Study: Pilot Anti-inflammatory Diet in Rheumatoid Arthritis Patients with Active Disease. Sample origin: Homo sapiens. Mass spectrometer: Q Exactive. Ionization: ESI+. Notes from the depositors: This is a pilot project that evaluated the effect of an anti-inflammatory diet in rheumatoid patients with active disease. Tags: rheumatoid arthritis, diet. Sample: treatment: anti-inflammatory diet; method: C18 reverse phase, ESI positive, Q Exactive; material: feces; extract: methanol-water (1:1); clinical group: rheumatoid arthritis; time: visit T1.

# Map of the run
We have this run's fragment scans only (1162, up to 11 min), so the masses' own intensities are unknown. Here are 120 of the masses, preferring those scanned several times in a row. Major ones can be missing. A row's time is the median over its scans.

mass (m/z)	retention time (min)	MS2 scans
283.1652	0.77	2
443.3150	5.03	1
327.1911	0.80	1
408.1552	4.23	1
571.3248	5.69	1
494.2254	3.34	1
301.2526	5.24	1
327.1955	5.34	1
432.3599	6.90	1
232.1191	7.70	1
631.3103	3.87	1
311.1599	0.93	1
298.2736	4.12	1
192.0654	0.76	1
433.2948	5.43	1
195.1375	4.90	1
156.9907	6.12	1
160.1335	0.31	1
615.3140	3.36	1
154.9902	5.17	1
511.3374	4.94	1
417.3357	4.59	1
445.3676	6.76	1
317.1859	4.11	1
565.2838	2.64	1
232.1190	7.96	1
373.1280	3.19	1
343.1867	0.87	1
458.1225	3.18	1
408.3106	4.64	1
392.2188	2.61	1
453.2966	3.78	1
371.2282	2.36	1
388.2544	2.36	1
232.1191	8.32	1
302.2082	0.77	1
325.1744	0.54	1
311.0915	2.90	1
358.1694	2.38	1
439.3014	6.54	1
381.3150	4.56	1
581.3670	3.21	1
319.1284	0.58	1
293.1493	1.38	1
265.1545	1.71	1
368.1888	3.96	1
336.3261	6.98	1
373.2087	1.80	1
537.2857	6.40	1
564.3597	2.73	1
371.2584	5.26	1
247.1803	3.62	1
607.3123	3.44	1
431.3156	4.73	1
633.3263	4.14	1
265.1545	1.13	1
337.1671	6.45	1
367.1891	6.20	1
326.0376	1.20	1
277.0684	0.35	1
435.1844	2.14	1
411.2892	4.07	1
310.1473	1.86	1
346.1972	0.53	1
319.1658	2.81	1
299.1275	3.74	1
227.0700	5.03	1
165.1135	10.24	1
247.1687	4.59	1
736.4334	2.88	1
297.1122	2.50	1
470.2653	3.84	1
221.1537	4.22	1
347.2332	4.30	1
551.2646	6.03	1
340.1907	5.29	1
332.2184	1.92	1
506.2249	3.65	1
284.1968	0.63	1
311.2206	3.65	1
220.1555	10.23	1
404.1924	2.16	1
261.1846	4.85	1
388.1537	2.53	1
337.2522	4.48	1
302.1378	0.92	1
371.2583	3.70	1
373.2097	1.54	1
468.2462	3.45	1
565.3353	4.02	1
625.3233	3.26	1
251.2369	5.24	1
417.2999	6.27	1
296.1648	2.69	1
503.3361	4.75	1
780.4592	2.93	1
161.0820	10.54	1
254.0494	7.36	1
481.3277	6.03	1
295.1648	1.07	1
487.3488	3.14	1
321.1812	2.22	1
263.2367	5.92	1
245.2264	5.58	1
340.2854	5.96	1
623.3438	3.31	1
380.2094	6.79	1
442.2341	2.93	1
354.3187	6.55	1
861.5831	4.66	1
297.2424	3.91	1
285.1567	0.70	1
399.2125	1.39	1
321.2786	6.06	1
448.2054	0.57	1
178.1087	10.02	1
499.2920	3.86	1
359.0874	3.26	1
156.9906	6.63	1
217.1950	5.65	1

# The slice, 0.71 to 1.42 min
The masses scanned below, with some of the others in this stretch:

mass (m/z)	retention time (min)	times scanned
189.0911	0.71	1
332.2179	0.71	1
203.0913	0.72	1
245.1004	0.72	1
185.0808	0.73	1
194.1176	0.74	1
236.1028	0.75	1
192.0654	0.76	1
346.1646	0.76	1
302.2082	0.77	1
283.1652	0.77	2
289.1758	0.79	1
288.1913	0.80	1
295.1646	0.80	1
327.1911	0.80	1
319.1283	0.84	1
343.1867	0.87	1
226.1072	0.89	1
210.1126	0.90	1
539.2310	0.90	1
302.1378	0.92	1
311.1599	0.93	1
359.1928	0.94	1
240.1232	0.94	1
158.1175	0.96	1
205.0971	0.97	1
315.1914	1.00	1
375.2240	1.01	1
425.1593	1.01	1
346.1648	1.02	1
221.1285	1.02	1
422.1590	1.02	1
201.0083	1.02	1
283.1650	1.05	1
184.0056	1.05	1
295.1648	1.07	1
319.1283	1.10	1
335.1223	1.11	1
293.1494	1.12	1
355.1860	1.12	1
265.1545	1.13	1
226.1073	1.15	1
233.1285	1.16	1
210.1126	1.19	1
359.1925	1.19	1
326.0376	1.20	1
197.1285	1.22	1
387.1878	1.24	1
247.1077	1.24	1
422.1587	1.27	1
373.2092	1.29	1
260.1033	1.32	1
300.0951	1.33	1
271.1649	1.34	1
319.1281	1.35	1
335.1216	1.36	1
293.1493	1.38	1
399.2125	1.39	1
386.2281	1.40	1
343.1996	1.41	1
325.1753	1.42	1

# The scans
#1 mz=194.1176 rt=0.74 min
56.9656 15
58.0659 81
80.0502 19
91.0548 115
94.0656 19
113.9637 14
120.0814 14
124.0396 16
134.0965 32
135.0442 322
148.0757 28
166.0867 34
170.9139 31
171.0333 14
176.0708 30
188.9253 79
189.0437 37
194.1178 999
Ion C11H16NO2+, likely [M+H]+ of C11H15NO2; structure open.
Assigned peaks: 194.1178: precursor; 166.0867: C9H12NO2+ (C2H4 lost); 148.0757: C9H10NO+ (C2H6O lost); 135.0442: C8H7O2+ (C3H9N lost); 134.0965: C9H12N+ (C2H4O2 lost); 124.0396: C6H6NO2+ (C5H10 lost); 120.0814: C8H10N+ (C3H6O2 lost); 94.0656: C6H8N+ (C5H8O2 lost); 91.0548: C7H7+ (C4H9NO2 lost); 80.0502: C5H6N+ (C6H10O2 lost); 58.0659: C3H8N+ (C8H8O2 lost)

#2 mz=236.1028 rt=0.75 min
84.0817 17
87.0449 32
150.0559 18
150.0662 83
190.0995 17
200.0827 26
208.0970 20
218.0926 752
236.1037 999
Ion C11H14N3O3+, likely [M+H]+ of C11H13N3O3; structure open.
Assigned peaks: 236.1037: precursor; 218.0926: C11H12N3O2+ (H2O lost); 150.0662: C7H8N3O+ (C4H6O2 lost); 87.0449: C4H7O2+ (C7H7N3O lost)

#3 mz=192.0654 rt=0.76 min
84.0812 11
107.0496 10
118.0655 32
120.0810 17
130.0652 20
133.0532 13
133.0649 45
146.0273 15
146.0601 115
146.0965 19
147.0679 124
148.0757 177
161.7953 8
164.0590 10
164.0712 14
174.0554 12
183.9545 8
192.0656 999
Ion C10H10NO3+, likely [M+H]+ of C10H9NO3; structure open.
Assigned peaks: 192.0656: precursor; 174.0554: C10H8NO2+ (H2O lost); 164.0712: C9H10NO2+ (CO lost); 148.0757: C9H10NO+ (CO2 lost); 147.0679: C9H9NO+•; 146.0601: C9H8NO+ (CH2O2 lost); 133.0649: C9H9O+ (CHNO2 lost); 130.0652: C9H8N+ (CH2O3 lost); 120.0810: C8H10N+ (C2O3 lost); 118.0655: C8H8N+ (C2H2O3 lost); 107.0496: C7H7O+ (C3H3NO2 lost)

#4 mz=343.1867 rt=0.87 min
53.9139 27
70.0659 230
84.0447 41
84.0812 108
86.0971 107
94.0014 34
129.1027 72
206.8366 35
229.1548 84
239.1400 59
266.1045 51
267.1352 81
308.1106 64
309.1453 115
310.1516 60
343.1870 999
Small ions: 129.1027 C6H13N2O+, 86.0971 C5H12N+, 84.0812 C5H10N+, 84.0447 C4H6NO+. Possible markers: 86.0971 (leucine or isoleucine immonium), 84.0812 (lysine or pipecolate immonium), 84.0447 (glutamate or glutamine fragment).

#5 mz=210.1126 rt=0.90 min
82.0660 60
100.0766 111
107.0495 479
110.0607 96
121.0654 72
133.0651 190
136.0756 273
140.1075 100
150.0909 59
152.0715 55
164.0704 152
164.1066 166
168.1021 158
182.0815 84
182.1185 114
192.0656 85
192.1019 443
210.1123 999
Ion C11H16NO3+, likely [M+H]+ of C11H15NO3; structure open.
Assigned peaks: 210.1123: precursor; 192.1019: C11H14NO2+ (H2O lost); 182.1185: C10H16NO2+ (CO lost); 182.0815: C9H12NO3+ (C2H4 lost); 168.1021: C9H14NO2+ (C2H2O lost); 164.1066: C10H14NO+ (CH2O2 lost); 164.0704: C9H10NO2+ (C2H6O lost); 152.0715: C8H10NO2+ (C3H6O lost); 150.0909: C9H12NO+ (C2H4O2 lost); 140.1075: C8H14NO+ (C3H2O2 lost); 136.0756: C8H10NO+ (C3H6O2 lost); 133.0651: C9H9O+ (C2H7NO2 lost); 121.0654: C8H9O+ (C3H7NO2 lost); 110.0607: C6H8NO+ (C5H8O2 lost); 107.0495: C7H7O+ (C4H9NO2 lost); 100.0766: C5H10NO+ (C6H6O2 lost); 82.0660: C5H8N+ (C6H8O3 lost)

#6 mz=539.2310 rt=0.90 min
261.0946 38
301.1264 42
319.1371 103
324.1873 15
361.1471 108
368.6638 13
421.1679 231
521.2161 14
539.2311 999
Ion formula probably C21H40NaO14+.
Assigned peaks: 539.2311: precursor; 421.1679: C16H30NaO11+ (C5H10O3 lost); 361.1471: C14H26NaO9+ (C7H14O5 lost); 319.1371: C12H24NaO8+; 301.1264: C12H22NaO7+; 261.0946: C9H18NaO7+

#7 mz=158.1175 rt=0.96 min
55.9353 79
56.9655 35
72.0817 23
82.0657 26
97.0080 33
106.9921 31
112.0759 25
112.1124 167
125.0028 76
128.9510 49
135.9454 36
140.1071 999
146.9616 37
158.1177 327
The ion is C8H16NO2+.
Assigned peaks: 158.1177: precursor; 140.1071: C8H14NO+ (H2O lost); 112.1124: C7H14N+ (CH2O2 lost)

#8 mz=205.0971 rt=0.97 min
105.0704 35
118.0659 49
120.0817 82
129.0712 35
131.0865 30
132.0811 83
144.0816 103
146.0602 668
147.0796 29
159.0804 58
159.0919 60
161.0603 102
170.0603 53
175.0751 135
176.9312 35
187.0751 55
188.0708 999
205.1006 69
[M+H]+, C11H12N2O2, NC(Cc1c[nH]c2ccccc12)C(=O)O, Tryptophan [level 2] The spectrum does not separate it from O=C(O)CNCc1c[nH]c2ccccc12.
Assigned peaks: 188.0708: C11H10NO2+ (NH3 lost); 170.0603: C11H8NO+ (H2O + NH3 lost); 159.0919: C10H11N2+ (CH2O2 lost); 146.0602: C9H8NO+ (C2H5NO lost); 144.0816: C10H10N+ (CH3NO2 lost); 132.0811: C9H10N+ (C2H3NO2 lost); 118.0659: C8H8N+ (C3H5NO2 lost)

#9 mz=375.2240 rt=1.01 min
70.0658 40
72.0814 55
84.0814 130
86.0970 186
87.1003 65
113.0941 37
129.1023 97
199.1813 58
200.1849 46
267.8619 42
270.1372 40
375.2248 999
Ion formula probably C16H31N4O6+. The call may need more than this one scan.
Ranked candidates for C16H30N4O6 [M+H]+: aspartylleucyllysine, CC(C)CC(NC(=O)C(N)CC(=O)O)C(=O)NC(CCCCN)C(=O)O: 0.06; aspartylisoleucyllysine, CCC(C)C(NC(=O)C(N)CC(=O)O)C(=O)NC(CCCCN)C(=O)O: 0.06; other: 0.88
Assigned peaks: 375.2248: precursor; 199.1813: C11H23N2O+ (C5H8N2O5 lost); 129.1023: C6H13N2O+; 86.0970: C5H12N+; 84.0814: C5H10N+; 72.0814: C4H10N+; 70.0658: C4H8N+

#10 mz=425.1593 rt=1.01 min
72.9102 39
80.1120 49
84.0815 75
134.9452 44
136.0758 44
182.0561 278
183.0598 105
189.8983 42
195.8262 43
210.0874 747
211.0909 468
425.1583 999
Small ions: 136.0758 C8H10NO+, 84.0815 C5H10N+.

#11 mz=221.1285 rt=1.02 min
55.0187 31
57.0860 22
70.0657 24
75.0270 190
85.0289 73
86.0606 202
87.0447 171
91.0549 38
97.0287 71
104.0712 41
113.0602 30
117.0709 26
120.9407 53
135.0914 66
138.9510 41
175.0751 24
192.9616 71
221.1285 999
Ion formula probably C12H17N2O2+.
Assigned peaks: 221.1285: precursor; 175.0751: C11H11O2+ (CH6N2 lost); 135.0914: C8H11N2+ (C4H6O2 lost); 117.0709: C9H9+ (C3H8N2O2 lost); 113.0602: C6H9O2+ (C6H8N2 lost); 104.0712: C4H10NO2+ (C8H7N lost); 97.0287: C5H5O2+ (C7H12N2 lost); 91.0549: C7H7+ (C5H10N2O2 lost); 87.0447: C4H7O2+ (C8H10N2 lost); 86.0606: C4H8NO+ (C8H9NO lost); 85.0289: C4H5O2+ (C8H12N2 lost); 70.0657: C4H8N+ (C8H9NO2 lost); 55.0187: C3H3O+ (C9H14N2O lost)

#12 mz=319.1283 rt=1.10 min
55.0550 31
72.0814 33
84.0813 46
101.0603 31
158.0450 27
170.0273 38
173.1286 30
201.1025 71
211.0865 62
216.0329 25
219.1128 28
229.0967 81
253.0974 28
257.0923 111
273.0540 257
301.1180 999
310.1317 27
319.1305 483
Ion C16H19N2O5+, likely [M+H]+ of C16H18N2O5; structure open. This scan alone may not settle the call.
Assigned peaks: 319.1305: precursor; 301.1180: C16H17N2O4+ (H2O lost); 257.0923: C14H13N2O3+ (C2H6O2 lost); 229.0967: C13H13N2O2+ (C3H6O3 lost); 211.0865: C13H11N2O+ (C3H8O4 lost); 201.1025: C12H13N2O+ (C4H6O4 lost); 84.0813: C5H10N+

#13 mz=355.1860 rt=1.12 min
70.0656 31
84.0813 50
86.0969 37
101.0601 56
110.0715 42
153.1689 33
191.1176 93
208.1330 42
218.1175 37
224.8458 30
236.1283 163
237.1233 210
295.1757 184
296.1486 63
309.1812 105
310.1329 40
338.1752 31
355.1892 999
Losses from the precursor: CH2O2 to 309.1812. Small ions: 110.0715 C5H8N3+, 101.0601 C5H9O2+, 86.0969 C5H12N+, 84.0813 C5H10N+, 70.0656 C4H8N+. Possible markers: 110.0715 (histidine immonium), 86.0969 (leucine or isoleucine immonium), 84.0813 (lysine or pipecolate immonium).

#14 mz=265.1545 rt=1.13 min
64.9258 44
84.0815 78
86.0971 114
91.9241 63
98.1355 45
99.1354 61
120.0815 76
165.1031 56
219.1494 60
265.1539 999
Ion C14H21N2O3+, likely [M+H]+ of C14H20N2O3; structure open.
Ranked candidates for C14H20N2O3 [M+H]+: Propacetamol, CCN(CC)CC(=O)Oc1ccc(NC(C)=O)cc1: 0.30; other: 0.70
Assigned peaks: 265.1539: precursor; 219.1494: C13H19N2O+ (CH2O2 lost); 165.1031: C9H13N2O+ (C5H8O2 lost); 120.0815: C8H10N+ (C6H11NO3 lost); 86.0971: C5H12N+ (C9H9NO3 lost); 84.0815: C5H10N+ (C9H11NO3 lost)

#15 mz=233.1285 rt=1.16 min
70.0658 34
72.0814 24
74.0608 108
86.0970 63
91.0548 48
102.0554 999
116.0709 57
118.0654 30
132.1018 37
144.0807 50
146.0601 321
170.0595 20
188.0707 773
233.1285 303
[M+H]+ of C13H16N2O2; best candidate, uncertain: 2-(dimethylamino)-3-(1H-indol-3-yl)propanoic acid, CN(C)C(Cc1c[nH]c2ccccc12)C(=O)O.
Ranked candidates for C13H16N2O2 [M+H]+: 2-(dimethylamino)-3-(1H-indol-3-yl)propanoic acid, CN(C)C(Cc1c[nH]c2ccccc12)C(=O)O: 0.70; other: 0.30
Assigned peaks: 233.1285: precursor; 188.0707: C11H10NO2+ (C2H7N lost); 146.0601: C9H8NO+ (C4H9NO lost); 144.0807: C10H10N+ (C3H7NO2 lost); 116.0709: C5H10NO2+ (C8H7N lost); 102.0554: C4H8NO2+ (C9H9N lost); 91.0548: C7H7+ (C6H10N2O2 lost); 86.0970: C5H12N+ (C8H5NO2 lost); 74.0608: C3H8NO+ (C10H9NO lost)

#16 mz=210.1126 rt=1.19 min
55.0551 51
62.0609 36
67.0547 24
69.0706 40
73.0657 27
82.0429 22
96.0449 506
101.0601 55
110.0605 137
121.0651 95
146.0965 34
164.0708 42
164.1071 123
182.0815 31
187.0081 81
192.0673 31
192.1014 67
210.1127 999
The ion is C11H16NO3+.
Ranked candidates for C11H15NO3 [M+H]+: CCC(C)C(C(=O)O)n1ccccc1=O (in silico): 0.15; 2-(2-formylpyrrol-1-yl)-3-methylpentanoic acid, CCC(C)C(C(=O)O)n1cccc1C=O: 0.05; other: 0.80
Assigned peaks: 210.1127: precursor; 192.1014: C11H14NO2+ (H2O lost); 182.0815: C9H12NO3+ (C2H4 lost); 164.1071: C10H14NO+ (CH2O2 lost); 164.0708: C9H10NO2+ (C2H6O lost); 146.0965: C10H12N+ (CH2O2 + H2O lost); 121.0651: C8H9O+ (C3H7NO2 lost); 110.0605: C6H8NO+ (C5H8O2 lost); 101.0601: C5H9O2+ (C6H7NO lost); 96.0449: C5H6NO+ (C6H10O2 lost); 73.0657: C4H9O+ (C7H7NO2 lost); 69.0706: C5H9+ (C6H7NO3 lost); 67.0547: C5H7+ (C6H9NO3 lost); 62.0609: C2H8NO+ (C9H8O2 lost); 55.0551: C4H7+ (C7H9NO3 lost)

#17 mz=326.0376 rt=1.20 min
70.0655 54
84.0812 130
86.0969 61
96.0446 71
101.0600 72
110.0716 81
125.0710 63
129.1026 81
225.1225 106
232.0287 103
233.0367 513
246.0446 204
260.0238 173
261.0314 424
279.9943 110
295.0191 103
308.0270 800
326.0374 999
[M+H]+ of C11H11N5O3S2, probably Urothion, CSc1c(C(O)CO)sc2nc3nc(N)[nH]c(=O)c3nc12. Likely class: Pteridines and derivatives.
Ranked candidates for C11H11N5O3S2 [M+H]+: Urothion, CSc1c(C(O)CO)sc2nc3nc(N)[nH]c(=O)c3nc12: 0.72; other: 0.28
Assigned peaks: 326.0374: precursor; 308.0270: C11H10N5O2S2+ (H2O lost); 295.0191: C10H9N5O2S2+•; 261.0314: C10H7N5O2S+•; 260.0238: C10H6N5O2S+; 246.0446: C10H8N5OS+ (CH4O2S lost); 233.0367: C9H7N5OS+•; 232.0287: C9H6N5OS+ (C2H6O2S lost); 125.0710: C6H9N2O+; 110.0716: C5H8N3+; 101.0600: C5H9O2+; 96.0446: C5H6NO+; 70.0655: C4H8N+

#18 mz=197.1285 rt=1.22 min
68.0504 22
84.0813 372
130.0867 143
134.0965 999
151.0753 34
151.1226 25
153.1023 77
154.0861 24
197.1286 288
The ion is C10H17N2O2+. Likely class: Carboxylic acids and derivatives.
Assigned peaks: 197.1286: precursor; 153.1023: C8H13N2O+ (C2H4O lost); 134.0965: C9H12N+ (CH5NO2 lost); 130.0867: C6H12NO2+ (C4H5N lost); 84.0813: C5H10N+ (C5H7NO2 lost)

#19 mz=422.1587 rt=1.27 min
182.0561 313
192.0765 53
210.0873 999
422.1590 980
[M+H]+ of C19H24ClN5O4; best candidate, uncertain: O=c1n(CCCN2CCN(c3ccc(O)c(Cl)c3)CC2)nc2n1C=CC(O)C2O. Likely class: Diazinanes.
Ranked candidates for C19H24ClN5O4 [M+H]+: O=c1n(CCCN2CCN(c3ccc(O)c(Cl)c3)CC2)nc2n1C=CC(O)C2O: 0.50; other: 0.50
Assigned peaks: 422.1590: precursor; 210.0873: C9H12N3O3+; 192.0765: C9H10N3O2+; 182.0561: C7H8N3O3+

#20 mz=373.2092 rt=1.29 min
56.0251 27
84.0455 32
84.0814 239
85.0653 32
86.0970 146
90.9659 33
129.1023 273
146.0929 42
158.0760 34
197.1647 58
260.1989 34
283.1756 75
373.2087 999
Ion formula probably C16H29N4O6+. This scan alone may not settle the call.
Assigned peaks: 373.2087: precursor; 197.1647: C11H21N2O+ (C5H8N2O5 lost); 146.0929: C5H12N3O2+; 129.1023: C6H13N2O+; 86.0970: C5H12N+; 85.0653: C5H9O+; 84.0814: C5H10N+; 84.0455: C4H6NO+

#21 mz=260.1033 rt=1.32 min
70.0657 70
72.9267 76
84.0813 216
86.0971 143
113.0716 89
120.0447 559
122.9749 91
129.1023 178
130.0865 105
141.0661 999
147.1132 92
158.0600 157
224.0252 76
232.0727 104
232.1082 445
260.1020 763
Candidate ion formulas, none certain: C13H14N3O3+ 0.81. If right, neutral C13H13N3O3, [M+H]+. Under C13H14N3O3+: fragments: 232.1082 C12H14N3O2+, 232.0727 C11H10N3O3+, 158.0600 C10H8NO+, 141.0661 C6H9N2O2+, 120.0447 C7H6NO+, 113.0716 C5H9N2O+, 84.0813 C5H10N+, 70.0657 C4H8N+. Losses from the precursor: CO to 232.1082, C2H4 to 232.0727.

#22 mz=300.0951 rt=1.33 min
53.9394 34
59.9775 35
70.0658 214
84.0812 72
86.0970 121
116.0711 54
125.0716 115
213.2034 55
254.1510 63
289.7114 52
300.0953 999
Small ions: 125.0716 C6H9N2O+, 116.0711 C5H10NO2+, 86.0970 C5H12N+, 84.0812 C5H10N+, 70.0658 C4H8N+. Possible markers: 86.0970 (leucine or isoleucine immonium), 84.0812 (lysine or pipecolate immonium), 70.0658 (proline immonium).

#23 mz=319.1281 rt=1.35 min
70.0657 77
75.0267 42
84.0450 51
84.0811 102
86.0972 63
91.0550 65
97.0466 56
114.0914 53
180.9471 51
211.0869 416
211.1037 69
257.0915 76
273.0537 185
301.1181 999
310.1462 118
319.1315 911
Candidate ion formulas, none certain: C16H19N2O5+ 0.84. If right, neutral C16H18N2O5, [M+H]+. Under C16H19N2O5+: assigned ions: 301.1181 C16H17N2O4+, 211.0869 C13H11N2O+, 114.0914 C6H12NO+, 91.0550 C7H7+, 86.0972 C5H12N+, 84.0811 C5H10N+, 84.0450 C4H6NO+, 70.0657 C4H8N+. Losses from the precursor: H2O to 301.1181.

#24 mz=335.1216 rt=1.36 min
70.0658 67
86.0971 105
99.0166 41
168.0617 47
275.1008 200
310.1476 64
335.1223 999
Ion formula probably C14H20N2NaO6+. Another ion of the same compound would help confirm this.
Assigned peaks: 335.1223: precursor; 275.1008: C12H16N2NaO4+ (C2H4O2 lost); 86.0971: C5H12N+; 70.0658: C4H8N+

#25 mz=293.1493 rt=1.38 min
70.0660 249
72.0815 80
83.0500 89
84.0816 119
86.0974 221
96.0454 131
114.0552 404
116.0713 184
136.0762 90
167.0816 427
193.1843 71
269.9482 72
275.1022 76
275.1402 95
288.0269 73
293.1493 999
The ion is C15H21N2O4+. Likely class: Carboxylic acids and derivatives.
Ranked candidates for C15H20N2O4 [M+H]+: O=C(O)C1CCCN1C(=O)CCCCn1ccccc1=O: 0.17; other: 0.83
Assigned peaks: 293.1493: precursor; 275.1402: C15H19N2O3+ (H2O lost); 167.0816: C8H11N2O2+ (C7H10O2 lost); 136.0762: C8H10NO+ (C7H11NO3 lost); 116.0713: C5H10NO2+ (C10H11NO2 lost); 114.0552: C5H8NO2+ (C10H13NO2 lost); 96.0454: C5H6NO+ (C10H15NO3 lost); 86.0974: C5H12N+; 84.0816: C5H10N+; 83.0500: C5H7O+; 72.0815: C4H10N+; 70.0660: C4H8N+

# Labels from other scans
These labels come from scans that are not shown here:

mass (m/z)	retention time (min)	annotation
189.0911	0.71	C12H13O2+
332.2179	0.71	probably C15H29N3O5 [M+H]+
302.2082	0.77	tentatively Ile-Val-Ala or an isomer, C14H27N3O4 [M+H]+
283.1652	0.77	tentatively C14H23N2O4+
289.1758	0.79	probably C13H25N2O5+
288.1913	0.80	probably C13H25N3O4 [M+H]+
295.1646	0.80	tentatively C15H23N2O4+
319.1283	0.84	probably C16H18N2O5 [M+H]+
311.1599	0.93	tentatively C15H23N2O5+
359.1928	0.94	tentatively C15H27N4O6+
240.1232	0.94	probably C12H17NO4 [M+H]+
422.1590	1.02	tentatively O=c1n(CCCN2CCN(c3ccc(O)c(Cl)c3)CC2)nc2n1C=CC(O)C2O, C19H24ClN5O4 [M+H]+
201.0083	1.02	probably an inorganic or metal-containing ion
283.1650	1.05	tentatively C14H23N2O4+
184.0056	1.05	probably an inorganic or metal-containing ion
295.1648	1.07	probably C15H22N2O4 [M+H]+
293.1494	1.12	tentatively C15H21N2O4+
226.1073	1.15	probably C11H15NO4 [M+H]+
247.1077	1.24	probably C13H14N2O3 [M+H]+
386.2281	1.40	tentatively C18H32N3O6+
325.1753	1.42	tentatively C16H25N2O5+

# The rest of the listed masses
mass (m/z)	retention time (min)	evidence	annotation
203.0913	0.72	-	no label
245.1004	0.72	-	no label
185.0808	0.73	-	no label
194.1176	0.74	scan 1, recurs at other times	probably C11H15NO2 [M+H]+ (perhaps background, or a peak's tail)
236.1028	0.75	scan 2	probably C11H13N3O3 [M+H]+
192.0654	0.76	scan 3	probably C10H9NO3 [M+H]+
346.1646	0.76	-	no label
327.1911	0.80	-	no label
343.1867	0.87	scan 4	no label
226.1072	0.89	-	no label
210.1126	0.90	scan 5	probably C11H15NO3 [M+H]+
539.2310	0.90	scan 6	tentatively C21H40NaO14+
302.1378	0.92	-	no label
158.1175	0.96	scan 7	C8H16NO2+
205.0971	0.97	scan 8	putatively Tryptophan or an isomer, C11H12N2O2 [M+H]+
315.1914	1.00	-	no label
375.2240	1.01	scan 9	tentatively C16H31N4O6+
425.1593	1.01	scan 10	no label
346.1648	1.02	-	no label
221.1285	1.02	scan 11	tentatively C12H17N2O2+
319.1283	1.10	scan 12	probably C16H18N2O5 [M+H]+
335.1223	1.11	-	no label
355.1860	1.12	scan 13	no label
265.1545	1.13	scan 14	probably C14H20N2O3 [M+H]+
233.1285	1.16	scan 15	tentatively 2-(dimethylamino)-3-(1H-indol-3-yl)propanoic acid, C13H16N2O2 [M+H]+
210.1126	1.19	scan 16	C11H16NO3+
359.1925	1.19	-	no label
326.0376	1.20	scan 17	likely Urothion, C11H11N5O3S2 [M+H]+
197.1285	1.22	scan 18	C10H17N2O2+
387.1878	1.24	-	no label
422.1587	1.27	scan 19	tentatively O=c1n(CCCN2CCN(c3ccc(O)c(Cl)c3)CC2)nc2n1C=CC(O)C2O, C19H24ClN5O4 [M+H]+
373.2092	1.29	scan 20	tentatively C16H29N4O6+
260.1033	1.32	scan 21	no label
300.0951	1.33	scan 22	no label
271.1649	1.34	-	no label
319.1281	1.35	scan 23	no label
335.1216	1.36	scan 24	tentatively C14H20N2NaO6+
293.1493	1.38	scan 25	C15H21N2O4+
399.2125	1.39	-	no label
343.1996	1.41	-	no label